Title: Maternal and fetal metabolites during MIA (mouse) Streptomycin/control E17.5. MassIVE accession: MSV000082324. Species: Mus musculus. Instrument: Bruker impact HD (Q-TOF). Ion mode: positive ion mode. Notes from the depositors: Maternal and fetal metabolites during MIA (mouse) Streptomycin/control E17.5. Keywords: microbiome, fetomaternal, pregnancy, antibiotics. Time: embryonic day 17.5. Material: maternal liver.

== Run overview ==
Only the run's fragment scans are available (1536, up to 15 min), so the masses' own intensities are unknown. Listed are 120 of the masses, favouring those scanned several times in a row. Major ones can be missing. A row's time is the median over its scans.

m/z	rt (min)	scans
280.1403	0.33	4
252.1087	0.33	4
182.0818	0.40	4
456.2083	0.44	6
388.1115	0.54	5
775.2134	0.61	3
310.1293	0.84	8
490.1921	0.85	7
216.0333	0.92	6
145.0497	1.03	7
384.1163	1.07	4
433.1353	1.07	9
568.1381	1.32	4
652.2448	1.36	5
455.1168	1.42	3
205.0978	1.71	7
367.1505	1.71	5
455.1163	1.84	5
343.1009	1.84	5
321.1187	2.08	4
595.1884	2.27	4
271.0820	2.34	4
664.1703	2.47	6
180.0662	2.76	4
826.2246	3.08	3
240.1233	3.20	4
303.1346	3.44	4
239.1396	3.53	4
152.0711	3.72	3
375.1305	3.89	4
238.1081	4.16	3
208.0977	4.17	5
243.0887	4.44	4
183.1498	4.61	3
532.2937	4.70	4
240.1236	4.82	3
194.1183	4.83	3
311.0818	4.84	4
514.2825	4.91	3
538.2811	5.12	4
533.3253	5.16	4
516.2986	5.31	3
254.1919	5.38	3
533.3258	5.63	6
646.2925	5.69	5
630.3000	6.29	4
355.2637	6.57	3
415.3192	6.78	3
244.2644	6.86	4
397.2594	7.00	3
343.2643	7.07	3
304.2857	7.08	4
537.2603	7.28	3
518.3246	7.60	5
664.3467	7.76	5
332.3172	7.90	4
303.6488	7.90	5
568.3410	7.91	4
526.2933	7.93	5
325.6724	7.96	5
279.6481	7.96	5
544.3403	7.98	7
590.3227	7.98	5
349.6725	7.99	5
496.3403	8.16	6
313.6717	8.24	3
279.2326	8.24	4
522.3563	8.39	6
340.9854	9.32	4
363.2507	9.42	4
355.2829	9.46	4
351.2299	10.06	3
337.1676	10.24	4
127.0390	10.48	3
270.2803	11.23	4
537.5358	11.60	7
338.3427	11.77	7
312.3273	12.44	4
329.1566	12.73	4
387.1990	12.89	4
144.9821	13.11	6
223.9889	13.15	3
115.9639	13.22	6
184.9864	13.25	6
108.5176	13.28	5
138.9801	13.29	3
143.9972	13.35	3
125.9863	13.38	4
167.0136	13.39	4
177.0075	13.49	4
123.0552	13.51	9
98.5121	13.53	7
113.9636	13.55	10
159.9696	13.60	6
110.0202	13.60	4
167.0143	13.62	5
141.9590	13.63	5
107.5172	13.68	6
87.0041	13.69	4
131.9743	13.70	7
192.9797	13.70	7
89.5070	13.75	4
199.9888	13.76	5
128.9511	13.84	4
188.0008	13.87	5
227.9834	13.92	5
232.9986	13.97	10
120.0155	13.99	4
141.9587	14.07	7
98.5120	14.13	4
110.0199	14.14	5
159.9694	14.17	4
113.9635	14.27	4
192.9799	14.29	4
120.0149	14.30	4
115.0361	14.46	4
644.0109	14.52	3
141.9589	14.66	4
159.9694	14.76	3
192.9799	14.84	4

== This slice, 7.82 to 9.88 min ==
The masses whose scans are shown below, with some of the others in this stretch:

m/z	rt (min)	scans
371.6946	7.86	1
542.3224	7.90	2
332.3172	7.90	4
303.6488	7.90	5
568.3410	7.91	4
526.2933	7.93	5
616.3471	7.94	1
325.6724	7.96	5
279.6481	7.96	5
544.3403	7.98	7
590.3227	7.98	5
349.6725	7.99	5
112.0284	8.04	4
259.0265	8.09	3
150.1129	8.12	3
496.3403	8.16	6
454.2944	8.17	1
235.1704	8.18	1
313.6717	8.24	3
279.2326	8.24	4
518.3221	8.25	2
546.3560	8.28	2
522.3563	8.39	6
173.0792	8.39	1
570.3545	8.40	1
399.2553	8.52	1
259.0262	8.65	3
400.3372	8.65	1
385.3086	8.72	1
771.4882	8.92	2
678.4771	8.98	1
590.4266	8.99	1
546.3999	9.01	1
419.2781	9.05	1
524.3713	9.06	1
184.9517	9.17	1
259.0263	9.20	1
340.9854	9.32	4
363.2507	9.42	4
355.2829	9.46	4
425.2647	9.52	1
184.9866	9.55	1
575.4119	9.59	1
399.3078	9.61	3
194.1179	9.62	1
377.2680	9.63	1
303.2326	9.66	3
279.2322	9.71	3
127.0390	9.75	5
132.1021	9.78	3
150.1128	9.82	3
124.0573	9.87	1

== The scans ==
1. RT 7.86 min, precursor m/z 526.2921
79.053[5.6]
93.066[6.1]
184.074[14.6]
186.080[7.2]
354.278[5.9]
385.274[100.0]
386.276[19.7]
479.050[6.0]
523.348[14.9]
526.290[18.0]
Composition C27H45NO7P+; not identified further. (p = 0.96).
Peaks:
- 79.053: C6H7+
- 184.074: C5H15NO4P+
- 385.274: C25H37O3+
- 526.290: precursor

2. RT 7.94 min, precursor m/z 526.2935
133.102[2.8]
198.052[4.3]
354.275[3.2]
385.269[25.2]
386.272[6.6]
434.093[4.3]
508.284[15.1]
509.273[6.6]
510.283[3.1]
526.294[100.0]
Likely the lipid LPE 22:6 (C27H44NO7P, [M+H]+). (p = 0.75).
Peaks:
- 133.102: C10H13+
- 198.052: C5H13NO5P+
- 508.284: C27H43NO6P+ (loss of H2O)
- 526.294: precursor

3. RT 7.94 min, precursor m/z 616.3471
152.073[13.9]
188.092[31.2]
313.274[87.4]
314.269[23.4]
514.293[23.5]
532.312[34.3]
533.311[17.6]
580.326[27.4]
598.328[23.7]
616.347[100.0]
Tentative composition C27H55NO12P+. (p = 0.59).
Possible structures for C27H54NO12P [M+H]+ (probability):
- CCCCCCCCCCCCCCCC(=O)OCC(O)COP(=O)(O)OCCNCC1(O)OCC(O)C(O)C1O (14%)
- CCCCCCCCCCCCCCCC(=O)OC(CO)COP(=O)(O)OCCNCC1(O)OCC(O)C(O)C1O (9%)
- none of these (77%)
Peaks:
- 188.092: C8H14NO4+
- 313.274: C19H37O3+
- 314.269: C18H36NO3+
- 514.293: C26H45NO7P+
- 533.311: C23H50O11P+ (loss of C4H5NO)
- 580.326: C27H51NO10P+ (loss of 2 H2O)
- 616.347: precursor

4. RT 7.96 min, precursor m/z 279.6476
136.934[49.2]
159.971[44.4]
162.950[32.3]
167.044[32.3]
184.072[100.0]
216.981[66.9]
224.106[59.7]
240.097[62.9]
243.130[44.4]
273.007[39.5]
No confident formula. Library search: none.

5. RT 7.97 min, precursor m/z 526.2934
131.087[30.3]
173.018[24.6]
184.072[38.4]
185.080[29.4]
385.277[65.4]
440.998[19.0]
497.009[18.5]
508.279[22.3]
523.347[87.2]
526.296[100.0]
Tentative composition C27H45NO7P+.

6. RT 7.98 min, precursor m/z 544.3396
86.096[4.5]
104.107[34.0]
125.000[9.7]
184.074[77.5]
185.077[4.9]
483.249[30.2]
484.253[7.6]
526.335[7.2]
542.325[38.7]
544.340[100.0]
[M+H]+ of LPC 20:4, C28H50NO7P. (p = 0.93).
Peaks:
- 86.096: C5H12N+
- 104.107: C5H14NO+
- 125.000: C2H6O4P+
- 184.074: C5H15NO4P+
- 526.335: C28H49NO6P+ (loss of H2O)
- 544.340: precursor

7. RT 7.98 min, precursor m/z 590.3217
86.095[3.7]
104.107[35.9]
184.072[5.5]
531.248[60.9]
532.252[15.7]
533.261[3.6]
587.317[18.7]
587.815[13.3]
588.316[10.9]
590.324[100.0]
Likely the lipid LPC 22:6 (C30H50NO7P, [M+Na]+). (p = 0.82).
Peaks:
- 104.107: C5H14NO+
- 531.248: C27H41NaO7P+ (loss of C3H9N)
- 533.261: C27H43NaO7P+ (loss of C3H7N)
- 590.324: precursor

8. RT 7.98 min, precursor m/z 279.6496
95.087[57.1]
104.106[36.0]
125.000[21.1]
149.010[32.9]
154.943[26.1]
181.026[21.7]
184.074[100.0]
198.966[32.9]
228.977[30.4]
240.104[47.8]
No confident formula. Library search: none.

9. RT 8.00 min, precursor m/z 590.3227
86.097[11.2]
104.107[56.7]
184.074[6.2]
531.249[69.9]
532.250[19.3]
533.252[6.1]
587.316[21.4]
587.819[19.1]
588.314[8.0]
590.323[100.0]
Likely the lipid LPC 22:6 (C30H50NO7P, [M+Na]+). (p = 0.82).
Peaks:
- 86.097: C5H12N+
- 104.107: C5H14NO+
- 531.249: C27H41NaO7P+ (loss of C3H9N)
- 590.323: precursor

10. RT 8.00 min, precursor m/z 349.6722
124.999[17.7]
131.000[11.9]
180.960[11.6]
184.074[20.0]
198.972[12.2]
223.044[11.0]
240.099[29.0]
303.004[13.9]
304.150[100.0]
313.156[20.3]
No confident formula. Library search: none.

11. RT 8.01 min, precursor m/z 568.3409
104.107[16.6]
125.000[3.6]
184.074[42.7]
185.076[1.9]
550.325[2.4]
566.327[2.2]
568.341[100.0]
Elutes with scan 7, and the two masses fit one molecule, C30H50NO7P, as [M+Na]+ there and [M+H]+ here. Fragments are those of a lysophosphatidylcholine. Mass fits LPC 22:6, C30H50NO7P, as [M+H]+. The chain is known only by its carbons and double bonds.
Peaks:
- 104.107: C5H14NO+
- 125.000: C2H6O4P+
- 184.074: C5H15NO4P+
- 568.341: precursor

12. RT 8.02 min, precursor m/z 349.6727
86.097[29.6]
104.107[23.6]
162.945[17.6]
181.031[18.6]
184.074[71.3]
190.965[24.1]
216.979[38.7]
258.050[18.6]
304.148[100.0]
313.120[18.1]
Low-mass fragments fit 104.107 C5H14NO+, 86.097 C5H12N+. No confident formula. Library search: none.

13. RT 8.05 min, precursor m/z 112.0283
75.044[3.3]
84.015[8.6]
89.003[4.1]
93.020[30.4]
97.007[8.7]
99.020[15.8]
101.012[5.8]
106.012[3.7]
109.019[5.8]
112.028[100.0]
No confident formula. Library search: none.

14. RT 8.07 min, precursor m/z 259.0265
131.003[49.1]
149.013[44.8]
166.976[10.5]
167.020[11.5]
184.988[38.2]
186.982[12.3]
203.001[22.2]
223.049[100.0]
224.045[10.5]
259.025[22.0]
Reads as metal adduct ion. (p = 0.63)

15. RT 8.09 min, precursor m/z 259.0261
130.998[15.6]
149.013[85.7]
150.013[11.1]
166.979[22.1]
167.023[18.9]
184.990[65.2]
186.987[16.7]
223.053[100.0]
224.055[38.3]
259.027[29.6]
Reads as metal adduct ion. (p = 0.63)

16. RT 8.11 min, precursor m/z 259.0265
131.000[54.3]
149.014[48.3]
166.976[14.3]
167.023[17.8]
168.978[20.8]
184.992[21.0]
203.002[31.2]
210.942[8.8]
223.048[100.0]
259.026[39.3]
Reads as metal adduct ion. (p = 0.63)

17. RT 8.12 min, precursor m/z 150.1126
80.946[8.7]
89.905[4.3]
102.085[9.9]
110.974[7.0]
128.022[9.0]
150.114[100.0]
Composition C6H16NO3+; not identified further.

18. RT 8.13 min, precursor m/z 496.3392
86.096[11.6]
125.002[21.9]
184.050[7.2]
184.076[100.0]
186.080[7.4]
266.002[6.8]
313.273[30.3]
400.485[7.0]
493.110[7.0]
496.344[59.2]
Composition C24H51NO7P+; not identified further. (p = 0.99).
Peaks:
- 86.096: C5H12N+
- 184.076: C12H10NO+
- 313.273: C19H37O3+
- 496.344: precursor

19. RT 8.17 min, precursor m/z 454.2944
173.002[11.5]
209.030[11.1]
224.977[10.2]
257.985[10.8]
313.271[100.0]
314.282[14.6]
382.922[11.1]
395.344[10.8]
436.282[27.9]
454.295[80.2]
Lipid: LPE 16:0 (C21H44NO7P, [M+H]+).
Peaks:
- 173.002: C6H6O4P+
- 436.282: C21H43NO6P+ (loss of H2O)
- 454.295: precursor

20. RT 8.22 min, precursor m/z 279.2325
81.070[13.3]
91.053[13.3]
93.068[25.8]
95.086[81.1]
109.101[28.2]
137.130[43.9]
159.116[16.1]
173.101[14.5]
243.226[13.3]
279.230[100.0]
Low-mass fragments fit 95.086 C7H11+. No confident formula. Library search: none.

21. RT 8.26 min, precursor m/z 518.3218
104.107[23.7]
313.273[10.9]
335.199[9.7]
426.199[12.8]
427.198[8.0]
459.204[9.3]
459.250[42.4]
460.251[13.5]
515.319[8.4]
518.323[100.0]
A weak lead: LPC 16:0, C24H50NO7P, [M+Na]+.

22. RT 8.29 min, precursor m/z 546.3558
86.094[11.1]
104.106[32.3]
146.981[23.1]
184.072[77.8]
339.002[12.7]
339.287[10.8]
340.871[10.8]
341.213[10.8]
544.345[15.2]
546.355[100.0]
Likely formula C28H52NO7P ([M+H]+, ion C28H53NO7P+).

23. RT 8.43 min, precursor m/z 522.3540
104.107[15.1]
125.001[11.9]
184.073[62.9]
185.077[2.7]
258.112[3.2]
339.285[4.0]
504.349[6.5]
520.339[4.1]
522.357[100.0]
[M+H]+ of LPC 18:1, C26H52NO7P (rule-based lipid annotation).
Peaks:
- 104.107: C5H14NO+
- 125.001: C2H6O4P+
- 184.073: C5H15NO4P+
- 504.349: C26H51NO6P+ (loss of H2O)
- 522.357: precursor

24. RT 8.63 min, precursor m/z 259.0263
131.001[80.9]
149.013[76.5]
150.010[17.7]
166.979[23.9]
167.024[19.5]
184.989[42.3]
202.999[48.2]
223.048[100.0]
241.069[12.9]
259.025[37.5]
Reads as metal adduct ion. (p = 0.63)

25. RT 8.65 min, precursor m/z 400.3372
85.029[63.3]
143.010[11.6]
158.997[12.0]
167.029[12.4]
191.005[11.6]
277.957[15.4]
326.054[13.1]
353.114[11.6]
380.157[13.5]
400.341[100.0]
Low-mass fragments fit 85.029 C4H5O2+. No confident formula. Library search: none.

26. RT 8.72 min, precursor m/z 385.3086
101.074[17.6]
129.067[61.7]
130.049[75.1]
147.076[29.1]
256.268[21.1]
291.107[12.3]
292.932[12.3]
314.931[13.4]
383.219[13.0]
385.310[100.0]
Likely Gln-C16:0, CCCCCCCCCCCCCCCC(=O)NC(CCC(N)=O)C(=O)O or a close isomer (C21H40N2O4, [M+H]+).

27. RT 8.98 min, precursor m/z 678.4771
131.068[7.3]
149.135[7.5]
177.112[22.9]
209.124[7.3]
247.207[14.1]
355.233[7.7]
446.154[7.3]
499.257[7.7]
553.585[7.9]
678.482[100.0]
Composition C35H68NO11+; not identified further. A better scan would help confirm this.

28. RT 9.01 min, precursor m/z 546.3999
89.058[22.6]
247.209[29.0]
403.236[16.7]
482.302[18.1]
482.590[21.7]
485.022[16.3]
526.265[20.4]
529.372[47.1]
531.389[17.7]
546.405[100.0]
Tentative composition C29H56NO8+. A better scan would help confirm this.

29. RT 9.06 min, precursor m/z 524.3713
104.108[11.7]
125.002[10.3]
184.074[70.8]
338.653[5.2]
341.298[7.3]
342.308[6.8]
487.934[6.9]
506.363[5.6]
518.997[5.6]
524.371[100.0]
Fragments are those of a lysophosphatidylcholine. Mass fits LPC 18:0, C26H54NO7P, as [M+H]+.
Peaks:
- 104.108: C5H14NO+
- 184.074: C5H15NO4P+
- 506.363: C26H53NO6P+ (loss of H2O)
- 524.371: precursor

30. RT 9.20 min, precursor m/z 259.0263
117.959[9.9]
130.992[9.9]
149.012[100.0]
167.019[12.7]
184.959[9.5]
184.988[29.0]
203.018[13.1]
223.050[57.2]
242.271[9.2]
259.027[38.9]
Reads as metal adduct ion. (p = 0.63)

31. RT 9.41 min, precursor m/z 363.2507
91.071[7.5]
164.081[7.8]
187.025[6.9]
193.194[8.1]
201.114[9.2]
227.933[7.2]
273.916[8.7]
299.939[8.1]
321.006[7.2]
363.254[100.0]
Tentative composition C22H35O4+. A better scan would help confirm this.

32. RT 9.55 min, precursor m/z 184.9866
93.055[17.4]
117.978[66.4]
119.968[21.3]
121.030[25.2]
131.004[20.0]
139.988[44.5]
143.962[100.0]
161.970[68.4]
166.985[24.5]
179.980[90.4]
Reads as inorganic or metal-containing ion. A better scan would help confirm this. (p = 0.73)

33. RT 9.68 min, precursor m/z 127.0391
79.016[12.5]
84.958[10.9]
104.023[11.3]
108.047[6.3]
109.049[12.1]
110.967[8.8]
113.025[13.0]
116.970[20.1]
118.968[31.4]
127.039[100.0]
Tentative composition C6H7O3+.

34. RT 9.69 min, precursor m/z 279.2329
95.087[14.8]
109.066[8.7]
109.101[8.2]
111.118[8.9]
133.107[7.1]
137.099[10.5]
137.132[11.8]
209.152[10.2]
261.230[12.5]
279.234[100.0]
Tentative composition C18H31O2+.

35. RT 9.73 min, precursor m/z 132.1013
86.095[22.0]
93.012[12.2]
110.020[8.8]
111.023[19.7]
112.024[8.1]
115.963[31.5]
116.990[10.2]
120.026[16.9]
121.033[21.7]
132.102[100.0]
Composition C6H14NO2+; not identified further. A better scan would help confirm this.

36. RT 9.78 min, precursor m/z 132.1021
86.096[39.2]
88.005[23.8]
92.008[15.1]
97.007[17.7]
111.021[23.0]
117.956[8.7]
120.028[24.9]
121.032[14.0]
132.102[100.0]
Likely formula C6H13NO2 ([M+H]+, ion C6H14NO2+).

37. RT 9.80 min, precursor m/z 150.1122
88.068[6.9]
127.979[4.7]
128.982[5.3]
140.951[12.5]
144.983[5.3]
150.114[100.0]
Tentative composition C6H16NO3+.

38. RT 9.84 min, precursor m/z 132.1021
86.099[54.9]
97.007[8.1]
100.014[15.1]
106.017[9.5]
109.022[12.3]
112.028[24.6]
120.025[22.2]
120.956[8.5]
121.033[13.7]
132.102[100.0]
Composition C6H14NO2+; not identified further.

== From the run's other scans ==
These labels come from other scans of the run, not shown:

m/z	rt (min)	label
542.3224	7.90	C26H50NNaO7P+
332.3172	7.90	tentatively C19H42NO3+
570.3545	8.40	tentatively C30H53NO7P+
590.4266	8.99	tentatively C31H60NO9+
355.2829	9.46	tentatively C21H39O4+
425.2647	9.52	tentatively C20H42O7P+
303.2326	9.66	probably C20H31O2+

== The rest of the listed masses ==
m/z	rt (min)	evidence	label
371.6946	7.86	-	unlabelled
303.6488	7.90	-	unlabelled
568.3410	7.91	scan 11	LPC 22:6, C30H50NO7P [M+H]+
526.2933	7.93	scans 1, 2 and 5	likely LPE 22:6, C27H44NO7P [M+H]+
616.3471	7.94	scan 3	tentatively C27H55NO12P+
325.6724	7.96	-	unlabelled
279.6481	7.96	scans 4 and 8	unlabelled
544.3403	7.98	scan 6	LPC 20:4, C28H50NO7P [M+H]+
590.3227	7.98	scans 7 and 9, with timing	probably [M+Na]+ of the molecule that gives 568.3410 (LPC 22:6)
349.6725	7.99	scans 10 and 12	unlabelled
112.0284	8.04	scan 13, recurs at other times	unlabelled (perhaps background, or a peak's tail)
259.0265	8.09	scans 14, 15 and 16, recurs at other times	probably a metal adduct ion (perhaps background, or a peak's tail)
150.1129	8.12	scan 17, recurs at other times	probably C6H16NO3+ (perhaps background, or a peak's tail)
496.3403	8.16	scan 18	C24H51NO7P+
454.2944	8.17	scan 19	LPE 16:0, C21H44NO7P [M+H]+
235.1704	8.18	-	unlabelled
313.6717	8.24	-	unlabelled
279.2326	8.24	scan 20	unlabelled
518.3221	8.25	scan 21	tentatively LPC 16:0, C24H50NO7P [M+Na]+
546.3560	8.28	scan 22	probably C28H52NO7P [M+H]+
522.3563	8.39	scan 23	LPC 18:1, C26H52NO7P [M+H]+
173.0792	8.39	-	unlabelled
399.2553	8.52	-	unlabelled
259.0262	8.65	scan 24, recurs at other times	probably a metal adduct ion (perhaps background, or a peak's tail)
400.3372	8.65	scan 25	unlabelled
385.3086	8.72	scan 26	likely Gln-C16:0 or an isomer, C21H40N2O4 [M+H]+
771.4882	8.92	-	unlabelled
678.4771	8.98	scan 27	probably C35H68NO11+
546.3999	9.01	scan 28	tentatively C29H56NO8+
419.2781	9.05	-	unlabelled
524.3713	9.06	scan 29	LPC 18:0, C26H54NO7P [M+H]+
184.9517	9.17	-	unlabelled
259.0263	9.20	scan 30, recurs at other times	probably a metal adduct ion (perhaps background, or a peak's tail)
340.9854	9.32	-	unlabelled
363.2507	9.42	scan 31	tentatively C22H35O4+
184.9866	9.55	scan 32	probably an inorganic or metal-containing ion
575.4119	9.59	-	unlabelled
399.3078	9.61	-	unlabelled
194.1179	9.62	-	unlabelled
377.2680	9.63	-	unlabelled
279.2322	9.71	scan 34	tentatively C18H31O2+
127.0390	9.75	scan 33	tentatively C6H7O3+
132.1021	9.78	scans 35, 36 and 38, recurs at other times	probably C6H13NO2 [M+H]+ (perhaps background, or a peak's tail)
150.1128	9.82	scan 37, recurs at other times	tentatively C6H16NO3+ (perhaps background, or a peak's tail)
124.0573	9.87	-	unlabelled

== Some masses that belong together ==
- At 7.91 min, 2 masses probably come from one molecule, LPC 22:6 (C30H50NO7P): 568.3410 [M+H]+ and 590.3227 [M+Na]+.